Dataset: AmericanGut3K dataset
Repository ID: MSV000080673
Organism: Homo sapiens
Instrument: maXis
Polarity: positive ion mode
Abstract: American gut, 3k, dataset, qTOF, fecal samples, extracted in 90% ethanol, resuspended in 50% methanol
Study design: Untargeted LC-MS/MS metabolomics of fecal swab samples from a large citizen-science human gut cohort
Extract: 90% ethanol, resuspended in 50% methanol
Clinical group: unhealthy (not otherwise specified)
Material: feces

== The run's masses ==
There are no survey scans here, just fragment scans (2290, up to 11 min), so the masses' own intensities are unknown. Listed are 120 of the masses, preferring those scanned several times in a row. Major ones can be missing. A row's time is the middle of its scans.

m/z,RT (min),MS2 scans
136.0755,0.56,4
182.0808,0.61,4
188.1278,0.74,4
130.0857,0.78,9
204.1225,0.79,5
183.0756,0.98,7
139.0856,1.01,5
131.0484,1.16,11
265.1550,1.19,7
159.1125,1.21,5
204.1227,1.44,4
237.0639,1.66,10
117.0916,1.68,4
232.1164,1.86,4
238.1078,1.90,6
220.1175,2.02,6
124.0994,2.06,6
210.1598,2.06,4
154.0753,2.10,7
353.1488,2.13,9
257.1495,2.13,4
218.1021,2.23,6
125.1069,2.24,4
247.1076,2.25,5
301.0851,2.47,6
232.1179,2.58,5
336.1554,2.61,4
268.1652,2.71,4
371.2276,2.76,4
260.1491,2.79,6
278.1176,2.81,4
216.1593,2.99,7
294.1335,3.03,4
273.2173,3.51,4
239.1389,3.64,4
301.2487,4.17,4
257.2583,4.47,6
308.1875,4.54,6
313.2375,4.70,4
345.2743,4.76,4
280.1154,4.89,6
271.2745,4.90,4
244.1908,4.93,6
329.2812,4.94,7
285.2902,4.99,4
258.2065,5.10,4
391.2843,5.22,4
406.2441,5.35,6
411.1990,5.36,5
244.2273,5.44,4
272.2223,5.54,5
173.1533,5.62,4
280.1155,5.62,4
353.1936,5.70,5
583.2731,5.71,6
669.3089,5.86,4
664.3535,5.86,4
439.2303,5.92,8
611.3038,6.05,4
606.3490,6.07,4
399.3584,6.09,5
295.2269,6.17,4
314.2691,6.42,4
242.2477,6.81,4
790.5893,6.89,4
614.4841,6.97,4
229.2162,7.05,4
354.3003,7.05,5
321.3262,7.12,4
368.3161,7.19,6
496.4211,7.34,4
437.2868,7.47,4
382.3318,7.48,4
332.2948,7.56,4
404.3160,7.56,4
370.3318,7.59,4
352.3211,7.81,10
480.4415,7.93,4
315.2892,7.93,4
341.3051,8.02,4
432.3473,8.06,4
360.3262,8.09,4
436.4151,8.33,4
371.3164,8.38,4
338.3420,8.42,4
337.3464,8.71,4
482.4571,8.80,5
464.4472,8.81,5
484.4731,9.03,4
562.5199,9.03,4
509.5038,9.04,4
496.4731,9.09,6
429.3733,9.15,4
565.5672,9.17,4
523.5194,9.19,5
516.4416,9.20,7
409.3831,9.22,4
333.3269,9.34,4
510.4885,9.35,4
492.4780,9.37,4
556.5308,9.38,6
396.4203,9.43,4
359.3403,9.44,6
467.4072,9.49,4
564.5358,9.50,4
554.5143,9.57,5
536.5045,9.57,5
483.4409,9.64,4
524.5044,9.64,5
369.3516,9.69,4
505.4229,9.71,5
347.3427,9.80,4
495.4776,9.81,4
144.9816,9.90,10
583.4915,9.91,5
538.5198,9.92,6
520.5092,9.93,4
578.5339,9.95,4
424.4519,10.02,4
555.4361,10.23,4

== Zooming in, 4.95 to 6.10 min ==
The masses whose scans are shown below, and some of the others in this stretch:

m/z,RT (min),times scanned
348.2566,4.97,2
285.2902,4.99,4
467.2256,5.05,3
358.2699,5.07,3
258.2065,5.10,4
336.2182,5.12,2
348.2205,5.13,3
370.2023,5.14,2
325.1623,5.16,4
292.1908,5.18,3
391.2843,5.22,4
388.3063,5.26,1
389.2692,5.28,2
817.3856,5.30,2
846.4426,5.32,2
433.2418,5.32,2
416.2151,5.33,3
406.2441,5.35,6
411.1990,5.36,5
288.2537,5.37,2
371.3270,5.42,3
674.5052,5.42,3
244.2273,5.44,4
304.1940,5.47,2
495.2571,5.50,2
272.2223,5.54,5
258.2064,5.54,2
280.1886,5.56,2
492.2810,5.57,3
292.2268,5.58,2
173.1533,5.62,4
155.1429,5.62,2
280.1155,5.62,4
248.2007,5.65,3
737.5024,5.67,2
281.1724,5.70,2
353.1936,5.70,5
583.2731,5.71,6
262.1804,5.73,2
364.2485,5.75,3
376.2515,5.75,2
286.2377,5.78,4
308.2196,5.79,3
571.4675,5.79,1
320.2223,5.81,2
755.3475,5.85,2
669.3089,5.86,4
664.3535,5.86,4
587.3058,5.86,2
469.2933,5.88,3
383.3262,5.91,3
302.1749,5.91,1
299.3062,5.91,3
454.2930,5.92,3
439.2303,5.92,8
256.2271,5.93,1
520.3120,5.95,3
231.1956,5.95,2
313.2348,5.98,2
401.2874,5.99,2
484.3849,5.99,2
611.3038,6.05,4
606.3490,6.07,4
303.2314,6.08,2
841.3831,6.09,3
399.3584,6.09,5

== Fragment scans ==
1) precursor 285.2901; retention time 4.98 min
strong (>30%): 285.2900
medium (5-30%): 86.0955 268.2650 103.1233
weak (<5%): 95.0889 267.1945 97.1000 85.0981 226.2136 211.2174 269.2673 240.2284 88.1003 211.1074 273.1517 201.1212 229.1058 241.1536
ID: C17H37N2O+; most likely C17H36N2O as [M+H]+. No structure assigned.
Assigned peaks: m/z 285.2900 precursor; m/z 103.1233 C5H15N2+; m/z 97.1000 C7H13+; m/z 86.0955 C5H12N+

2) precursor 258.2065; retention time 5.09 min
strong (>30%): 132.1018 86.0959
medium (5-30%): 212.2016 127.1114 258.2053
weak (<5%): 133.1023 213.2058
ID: C14H28NO3+; most likely C14H27NO3 as [M+H]+. No structure assigned. Class: Carboxylic acids and derivatives.
Assigned peaks: m/z 258.2053 precursor; m/z 132.1018 C6H14NO2+; m/z 127.1114 C8H15O+; m/z 86.0959 C5H12N+
Candidates for C14H27NO3 [M+H]+, with the chance of each: Leu-C8:0, CCCCCCCC(=O)NC(CC(C)C)C(=O)O: 14%; 3-methyl-2-(octanoylamino)pentanoic acid, CCCCCCCC(=O)NC(C(=O)O)C(C)CC (in silico): 6%; none of these: 80%

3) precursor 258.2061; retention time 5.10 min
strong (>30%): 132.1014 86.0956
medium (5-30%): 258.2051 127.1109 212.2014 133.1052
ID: C14H28NO3+; most likely C14H27NO3 as [M+H]+. No structure assigned. Class: Carboxylic acids and derivatives.
Assigned peaks: m/z 258.2051 precursor; m/z 132.1014 C6H14NO2+; m/z 127.1109 C8H15O+; m/z 86.0956 C5H12N+
Candidates for C14H27NO3 [M+H]+, with the chance of each: Leu-C8:0, CCCCCCCC(=O)NC(CC(C)C)C(=O)O: 14%; 3-methyl-2-(octanoylamino)pentanoic acid, CCCCCCCC(=O)NC(C(=O)O)C(C)CC (in silico): 6%; none of these: 80%

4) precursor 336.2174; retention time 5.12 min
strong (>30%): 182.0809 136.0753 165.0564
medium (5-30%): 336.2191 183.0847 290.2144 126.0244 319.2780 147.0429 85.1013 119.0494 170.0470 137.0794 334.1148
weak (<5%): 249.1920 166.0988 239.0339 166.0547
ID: [M+H]+ of C19H29NO4, probably C10:0 N-Acyl Tyrosine, CCCCCCCCCC(=O)NC(Cc1ccc(O)cc1)C(=O)O. Class: Carboxylic acids and derivatives.
Assigned peaks: m/z 336.2191 precursor; m/z 182.0809 C9H12NO3+; m/z 165.0564 C12H7N+•; m/z 147.0429 C9H7O2+; m/z 136.0753 C8H10NO+ tyrosine immonium; m/z 119.0494 C8H7O+; m/z 85.1013 C6H13+
Candidates for C19H29NO4 [M+H]+, with the chance of each: C10:0 N-Acyl Tyrosine, CCCCCCCCCC(=O)NC(Cc1ccc(O)cc1)C(=O)O: 73%; none of these: 27%

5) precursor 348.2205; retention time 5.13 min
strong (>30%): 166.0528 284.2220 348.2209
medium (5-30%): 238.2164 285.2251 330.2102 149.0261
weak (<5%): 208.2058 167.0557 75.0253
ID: C17H34NO4S+; most likely C17H33NO4S as [M+H]+. No structure assigned. Class: Carboxylic acids and derivatives.
Assigned peaks: m/z 348.2209 precursor; m/z 284.2220 C16H30NO3+; m/z 238.2164 C15H28NO+; m/z 208.2058 C14H26N+; m/z 166.0528 C5H12NO3S+; m/z 149.0261 C5H9O3S+; m/z 75.0253 C3H7S+
Candidates for C17H33NO4S [M+H]+, with the chance of each: 2-(dodecanoylamino)-4-methylsulfinylbutanoic acid, CCCCCCCCCCCC(=O)NC(CCS(C)=O)C(=O)O (in silico): 15%; none of these: 85%

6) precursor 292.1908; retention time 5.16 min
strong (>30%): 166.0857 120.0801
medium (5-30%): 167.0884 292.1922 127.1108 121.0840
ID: Neutral formula C17H25NO3 ([M+H]+); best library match Phe-C8:0, SMILES c1ccccc1CC(NC(=O)CCCCCCC)C(=O)O.
Assigned peaks: m/z 292.1922 precursor; m/z 166.0857 C9H12NO2+; m/z 127.1108 C8H15O+; m/z 120.0801 C8H10N+ phenylalanine immonium

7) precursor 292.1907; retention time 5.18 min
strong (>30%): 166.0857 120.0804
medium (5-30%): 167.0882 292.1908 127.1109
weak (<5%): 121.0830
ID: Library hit: Phe-C8:0; C17H25NO3; [M+H]+; CCCCCCCC(=O)NC(Cc1ccccc1)C(=O)O.
Assigned peaks: m/z 292.1908 precursor; m/z 166.0857 C9H12NO2+; m/z 127.1109 C8H15O+; m/z 120.0804 C8H10N+ phenylalanine immonium

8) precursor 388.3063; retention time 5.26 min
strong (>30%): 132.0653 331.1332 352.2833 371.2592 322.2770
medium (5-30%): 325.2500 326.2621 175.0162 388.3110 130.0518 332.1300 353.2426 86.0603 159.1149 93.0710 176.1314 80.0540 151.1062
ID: Tentative composition C21H42NO5+.

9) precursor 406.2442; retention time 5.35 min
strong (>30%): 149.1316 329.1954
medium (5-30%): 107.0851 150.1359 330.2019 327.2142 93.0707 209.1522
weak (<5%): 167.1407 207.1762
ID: C19H36NO8+; most likely C19H32O8 as [M+NH4]+. No structure assigned. Class: Carboxylic acids and derivatives.
Assigned peaks: m/z 329.1954 C17H29O6+; m/z 327.2142 C18H31O5+; m/z 209.1522 C13H21O2+; m/z 149.1316 C11H17+; m/z 107.0851 C8H11+

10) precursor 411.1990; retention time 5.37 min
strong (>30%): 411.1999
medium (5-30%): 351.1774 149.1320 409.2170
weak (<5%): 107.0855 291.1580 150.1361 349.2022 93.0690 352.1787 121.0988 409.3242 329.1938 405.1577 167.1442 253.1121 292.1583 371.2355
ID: Appears at about the same time as scan 9, and together they fit one molecule, C19H32O8, as [M+NH4]+ there and [M+Na]+ here. The ion is then C19H32NaO8+.
Assigned peaks: m/z 411.1999 precursor; m/z 351.1774 C17H28NaO6+; m/z 329.1938 C17H29O6+; m/z 291.1580 C17H23O4+; m/z 149.1320 C11H17+; m/z 107.0855 C8H11+; m/z 93.0690 C7H9+

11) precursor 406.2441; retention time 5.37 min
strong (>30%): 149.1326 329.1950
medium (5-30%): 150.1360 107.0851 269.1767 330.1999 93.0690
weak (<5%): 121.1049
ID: C19H36NO8+; most likely C19H32O8 as [M+NH4]+. No structure assigned. Class: Carboxylic acids and derivatives.
Assigned peaks: m/z 329.1950 C17H29O6+; m/z 149.1326 C11H17+; m/z 107.0851 C8H11+; m/z 93.0690 C7H9+

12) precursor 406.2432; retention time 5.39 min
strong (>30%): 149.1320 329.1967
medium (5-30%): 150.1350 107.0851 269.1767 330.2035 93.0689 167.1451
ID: C19H36NO8+; most likely C19H32O8 as [M+NH4]+. No structure assigned. Class: Carboxylic acids and derivatives.
Assigned peaks: m/z 269.1767 C18H23NO+•; m/z 149.1320 C11H17+; m/z 107.0851 C8H11+; m/z 93.0689 C7H9+

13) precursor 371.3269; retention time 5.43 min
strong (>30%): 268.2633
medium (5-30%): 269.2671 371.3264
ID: Composition C21H43N2O3+; not identified further.
Assigned peaks: m/z 371.3264 precursor; m/z 268.2633 C17H34NO+

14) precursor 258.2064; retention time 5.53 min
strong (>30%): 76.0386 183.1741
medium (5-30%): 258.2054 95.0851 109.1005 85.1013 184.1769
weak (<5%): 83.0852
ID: Tentative: N-Lauroylglycine (C14H27NO3, [M+H]+), CCCCCCCCCCCC(=O)NCC(=O)O, or a close isomer. Branching and double-bond position are not determined by this spectrum. Belongs to Organic acids and derivatives > Carboxylic acids and derivatives.
Assigned peaks: m/z 258.2054 precursor; m/z 183.1741 C12H23O+; m/z 109.1005 C8H13+; m/z 95.0851 C7H11+; m/z 85.1013 C6H13+; m/z 83.0852 C6H11+; m/z 76.0386 C2H6NO2+

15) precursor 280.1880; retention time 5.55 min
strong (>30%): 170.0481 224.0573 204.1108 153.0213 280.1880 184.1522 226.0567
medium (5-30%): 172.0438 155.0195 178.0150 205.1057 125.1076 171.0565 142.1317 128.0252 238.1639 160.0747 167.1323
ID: Elutes with scan 14, and the two masses fit one molecule, C14H27NO3, as [M+H]+ there and [M+Na]+ here. That would make the ion C14H27NNaO3+.

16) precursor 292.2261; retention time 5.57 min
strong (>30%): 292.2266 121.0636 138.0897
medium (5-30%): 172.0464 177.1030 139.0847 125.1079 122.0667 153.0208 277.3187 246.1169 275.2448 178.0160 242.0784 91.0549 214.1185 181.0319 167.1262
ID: Tentative composition C18H30NO2+.

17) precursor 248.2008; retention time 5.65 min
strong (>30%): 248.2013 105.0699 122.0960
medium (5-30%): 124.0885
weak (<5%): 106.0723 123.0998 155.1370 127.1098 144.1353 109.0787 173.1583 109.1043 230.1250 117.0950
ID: C16H26NO+; most likely C16H25NO as [M+H]+. No structure assigned. This scan alone may not settle the call.
Assigned peaks: m/z 248.2013 precursor; m/z 122.0960 C8H12N+; m/z 105.0699 C8H9+

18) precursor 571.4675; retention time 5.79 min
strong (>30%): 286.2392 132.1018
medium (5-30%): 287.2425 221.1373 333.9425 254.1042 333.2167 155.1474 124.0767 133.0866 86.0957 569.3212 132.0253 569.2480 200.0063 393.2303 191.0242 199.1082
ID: Composition C32H63N2O6+; not identified further. This scan alone may not settle the call.
Assigned peaks: m/z 286.2392 C19H30N2+•; m/z 132.1018 C6H14NO2+; m/z 86.0957 C5H12N+

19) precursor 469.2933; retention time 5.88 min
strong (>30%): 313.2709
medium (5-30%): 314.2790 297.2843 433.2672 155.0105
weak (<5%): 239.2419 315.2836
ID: C22H46O8P+; most likely C22H45O8P as [M+H]+. No structure assigned.

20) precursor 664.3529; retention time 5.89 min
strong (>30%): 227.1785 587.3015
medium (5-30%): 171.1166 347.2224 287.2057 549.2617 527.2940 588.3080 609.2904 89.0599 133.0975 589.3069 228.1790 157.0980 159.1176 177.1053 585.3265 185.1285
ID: Tentative composition C31H54NO14+. This ion alone may not settle the call.
Assigned peaks: m/z 585.3265 C30H49O11+; m/z 347.2224 C24H29NO+•; m/z 227.1785 C17H23+; m/z 171.1166 C13H15+; m/z 89.0599 C4H9O2+

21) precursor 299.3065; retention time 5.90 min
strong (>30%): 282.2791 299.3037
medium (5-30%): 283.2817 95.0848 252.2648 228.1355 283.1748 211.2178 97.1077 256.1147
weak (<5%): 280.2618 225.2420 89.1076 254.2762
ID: C18H39N2O+; most likely C18H38N2O as [M+H]+. No structure assigned.
Assigned peaks: m/z 299.3037 precursor; m/z 282.2791 C18H36NO+; m/z 95.0848 C7H11+; m/z 89.1076 C4H13N2+

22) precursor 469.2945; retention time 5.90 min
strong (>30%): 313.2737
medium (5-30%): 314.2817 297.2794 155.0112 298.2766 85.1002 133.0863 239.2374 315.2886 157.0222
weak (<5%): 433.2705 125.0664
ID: C22H46O8P+; most likely C22H45O8P as [M+H]+. No structure assigned. This scan alone may not settle the call.
Assigned peaks: m/z 433.2705 C22H42O6P+; m/z 315.2886 C19H39O3+; m/z 313.2737 C19H37O3+; m/z 133.0863 C6H13O3+; m/z 85.1002 C6H13+
Candidates for C22H45O8P [M+H]+, with the chance of each: CCCCCCCCCCCCCCCC(=O)OCC(O)COP(=O)(O)CC(O)CO: 32%; CCCCCCCCCCCCCCCC(=O)OCCCOP(=O)(O)OCC(O)CO: 10%; none of these: 58%

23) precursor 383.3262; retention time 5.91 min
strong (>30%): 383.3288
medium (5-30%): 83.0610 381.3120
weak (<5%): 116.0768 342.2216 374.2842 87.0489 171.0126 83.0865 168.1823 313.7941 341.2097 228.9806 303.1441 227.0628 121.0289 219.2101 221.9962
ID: No annotation.

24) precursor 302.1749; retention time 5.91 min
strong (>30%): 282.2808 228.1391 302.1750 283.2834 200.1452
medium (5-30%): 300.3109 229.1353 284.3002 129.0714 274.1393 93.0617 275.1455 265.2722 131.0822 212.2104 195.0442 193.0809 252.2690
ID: Tentative composition C18H24NO3+. Much of the strong signal is not assigned to this ion.

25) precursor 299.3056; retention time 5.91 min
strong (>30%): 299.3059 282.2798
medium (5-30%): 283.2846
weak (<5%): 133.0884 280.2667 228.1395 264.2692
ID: Tentative composition C18H39N2O+. This ion alone may not settle the call.

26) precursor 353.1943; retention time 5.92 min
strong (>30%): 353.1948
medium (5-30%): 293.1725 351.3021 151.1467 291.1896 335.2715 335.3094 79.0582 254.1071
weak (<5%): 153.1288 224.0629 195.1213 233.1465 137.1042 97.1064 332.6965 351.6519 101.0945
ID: Neutral losses: C2H4O2 to 293.1725.

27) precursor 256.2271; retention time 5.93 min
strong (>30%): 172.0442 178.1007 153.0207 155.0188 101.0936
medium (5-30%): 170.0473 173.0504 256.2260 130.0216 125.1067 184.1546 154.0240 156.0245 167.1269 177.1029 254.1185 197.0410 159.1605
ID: Tentative composition C15H30NO2+. Much of the strong signal is not assigned to this ion.

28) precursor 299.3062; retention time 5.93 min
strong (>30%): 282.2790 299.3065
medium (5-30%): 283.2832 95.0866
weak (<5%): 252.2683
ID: Candidate ion formulas, none certain: C18H39N2O+ 0.84. The first would be C18H38N2O as [M+H]+. Under C18H39N2O+: peaks explained: 282.2790 C18H36NO+, 252.2683 C17H34N+. Neutral losses: NH3 to 282.2790.

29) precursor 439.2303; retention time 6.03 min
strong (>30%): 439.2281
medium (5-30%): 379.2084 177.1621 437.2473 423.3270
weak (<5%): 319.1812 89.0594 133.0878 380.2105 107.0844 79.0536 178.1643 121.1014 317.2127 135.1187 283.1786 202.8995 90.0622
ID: Tentative composition C21H36NaO8+.

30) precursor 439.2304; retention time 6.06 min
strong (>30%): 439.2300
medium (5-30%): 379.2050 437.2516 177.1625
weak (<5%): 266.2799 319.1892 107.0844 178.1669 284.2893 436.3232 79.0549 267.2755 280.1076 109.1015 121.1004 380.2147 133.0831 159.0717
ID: Tentative composition C21H36NaO8+.

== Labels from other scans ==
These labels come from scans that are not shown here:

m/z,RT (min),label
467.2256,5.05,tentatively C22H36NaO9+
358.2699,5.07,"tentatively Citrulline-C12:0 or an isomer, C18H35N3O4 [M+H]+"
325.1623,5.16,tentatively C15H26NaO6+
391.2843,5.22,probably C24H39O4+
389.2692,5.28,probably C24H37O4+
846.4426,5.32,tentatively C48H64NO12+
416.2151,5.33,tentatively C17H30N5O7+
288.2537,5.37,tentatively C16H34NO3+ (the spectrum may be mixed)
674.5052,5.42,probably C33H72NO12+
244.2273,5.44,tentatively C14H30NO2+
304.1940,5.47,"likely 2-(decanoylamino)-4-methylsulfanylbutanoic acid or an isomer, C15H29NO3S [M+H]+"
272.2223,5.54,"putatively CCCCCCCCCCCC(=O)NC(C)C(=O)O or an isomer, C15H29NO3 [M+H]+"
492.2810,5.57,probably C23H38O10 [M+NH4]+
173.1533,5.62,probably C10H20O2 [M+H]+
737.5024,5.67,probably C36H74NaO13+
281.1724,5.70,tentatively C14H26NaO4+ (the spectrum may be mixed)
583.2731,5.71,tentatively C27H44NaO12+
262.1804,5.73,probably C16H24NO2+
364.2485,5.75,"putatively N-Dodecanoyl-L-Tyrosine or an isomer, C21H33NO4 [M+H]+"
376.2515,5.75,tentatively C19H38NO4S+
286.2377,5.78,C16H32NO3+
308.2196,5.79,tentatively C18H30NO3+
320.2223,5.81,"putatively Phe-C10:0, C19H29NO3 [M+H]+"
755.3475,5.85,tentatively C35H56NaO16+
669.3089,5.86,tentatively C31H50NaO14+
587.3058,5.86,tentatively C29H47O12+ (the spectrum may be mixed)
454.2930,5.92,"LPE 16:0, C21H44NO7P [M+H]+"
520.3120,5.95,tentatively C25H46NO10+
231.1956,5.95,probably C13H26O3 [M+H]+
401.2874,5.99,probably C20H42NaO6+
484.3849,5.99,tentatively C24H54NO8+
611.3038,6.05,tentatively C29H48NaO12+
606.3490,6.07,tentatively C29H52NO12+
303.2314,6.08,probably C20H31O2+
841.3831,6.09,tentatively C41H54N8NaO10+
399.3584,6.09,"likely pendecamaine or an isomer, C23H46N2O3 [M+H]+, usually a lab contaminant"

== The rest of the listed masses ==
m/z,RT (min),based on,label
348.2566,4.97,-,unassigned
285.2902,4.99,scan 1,probably C17H36N2O [M+H]+
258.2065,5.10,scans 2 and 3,probably C14H27NO3 [M+H]+
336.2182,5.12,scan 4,"likely C10:0 N-Acyl Tyrosine, C19H29NO4 [M+H]+"
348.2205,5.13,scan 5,probably C17H33NO4S [M+H]+
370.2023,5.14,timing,probably [M+Na]+ of the molecule that gives 348.2205 (C17H33NO4S)
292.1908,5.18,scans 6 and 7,"putatively Phe-C8:0, C17H25NO3 [M+H]+"
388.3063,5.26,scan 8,tentatively C21H42NO5+
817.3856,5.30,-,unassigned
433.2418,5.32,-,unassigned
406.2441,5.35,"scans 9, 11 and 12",probably C19H32O8 [M+NH4]+
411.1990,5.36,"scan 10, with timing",probably [M+Na]+ of the molecule that gives 406.2441 (C19H32O8)
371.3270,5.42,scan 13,C21H43N2O3+
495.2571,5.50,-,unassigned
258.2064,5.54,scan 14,"tentatively N-Lauroylglycine or an isomer, C14H27NO3 [M+H]+"
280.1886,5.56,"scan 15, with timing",probably [M+Na]+ of the molecule that gives 258.2064 (tentatively N-Lauroylglycine or an isomer)
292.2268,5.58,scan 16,tentatively C18H30NO2+
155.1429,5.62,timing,probably [M+H-H2O]+ of the molecule that gives 173.1533 (C10H20O2)
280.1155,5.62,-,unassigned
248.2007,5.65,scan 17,probably C16H25NO [M+H]+
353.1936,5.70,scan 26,unassigned
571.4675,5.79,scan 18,probably C32H63N2O6+
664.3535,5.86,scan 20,tentatively C31H54NO14+
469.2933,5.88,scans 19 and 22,probably C22H45O8P [M+H]+
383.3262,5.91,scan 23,unassigned
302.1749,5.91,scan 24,tentatively C18H24NO3+ (the spectrum may be mixed)
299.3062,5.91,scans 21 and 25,probably C18H38N2O [M+H]+
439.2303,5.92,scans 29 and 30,tentatively C21H36NaO8+
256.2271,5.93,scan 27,tentatively C15H30NO2+ (the spectrum may be mixed)
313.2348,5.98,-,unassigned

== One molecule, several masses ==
- At 5.13 min, 2 masses probably come from one molecule, C17H33NO4S: 348.2205 [M+H]+ and 370.2023 [M+Na]+.
- At 5.35 min, 2 masses probably come from one molecule, C19H32O8: 406.2441 [M+NH4]+ and 411.1990 [M+Na]+.
- At 5.54 min, 2 masses probably come from one molecule, tentatively N-Lauroylglycine or an isomer (C14H27NO3): 258.2064 [M+H]+ and 280.1886 [M+Na]+.
- At 5.62 min, 2 masses probably come from one molecule, C10H20O2: 173.1533 [M+H]+ and 155.1429 [M+H-H2O]+.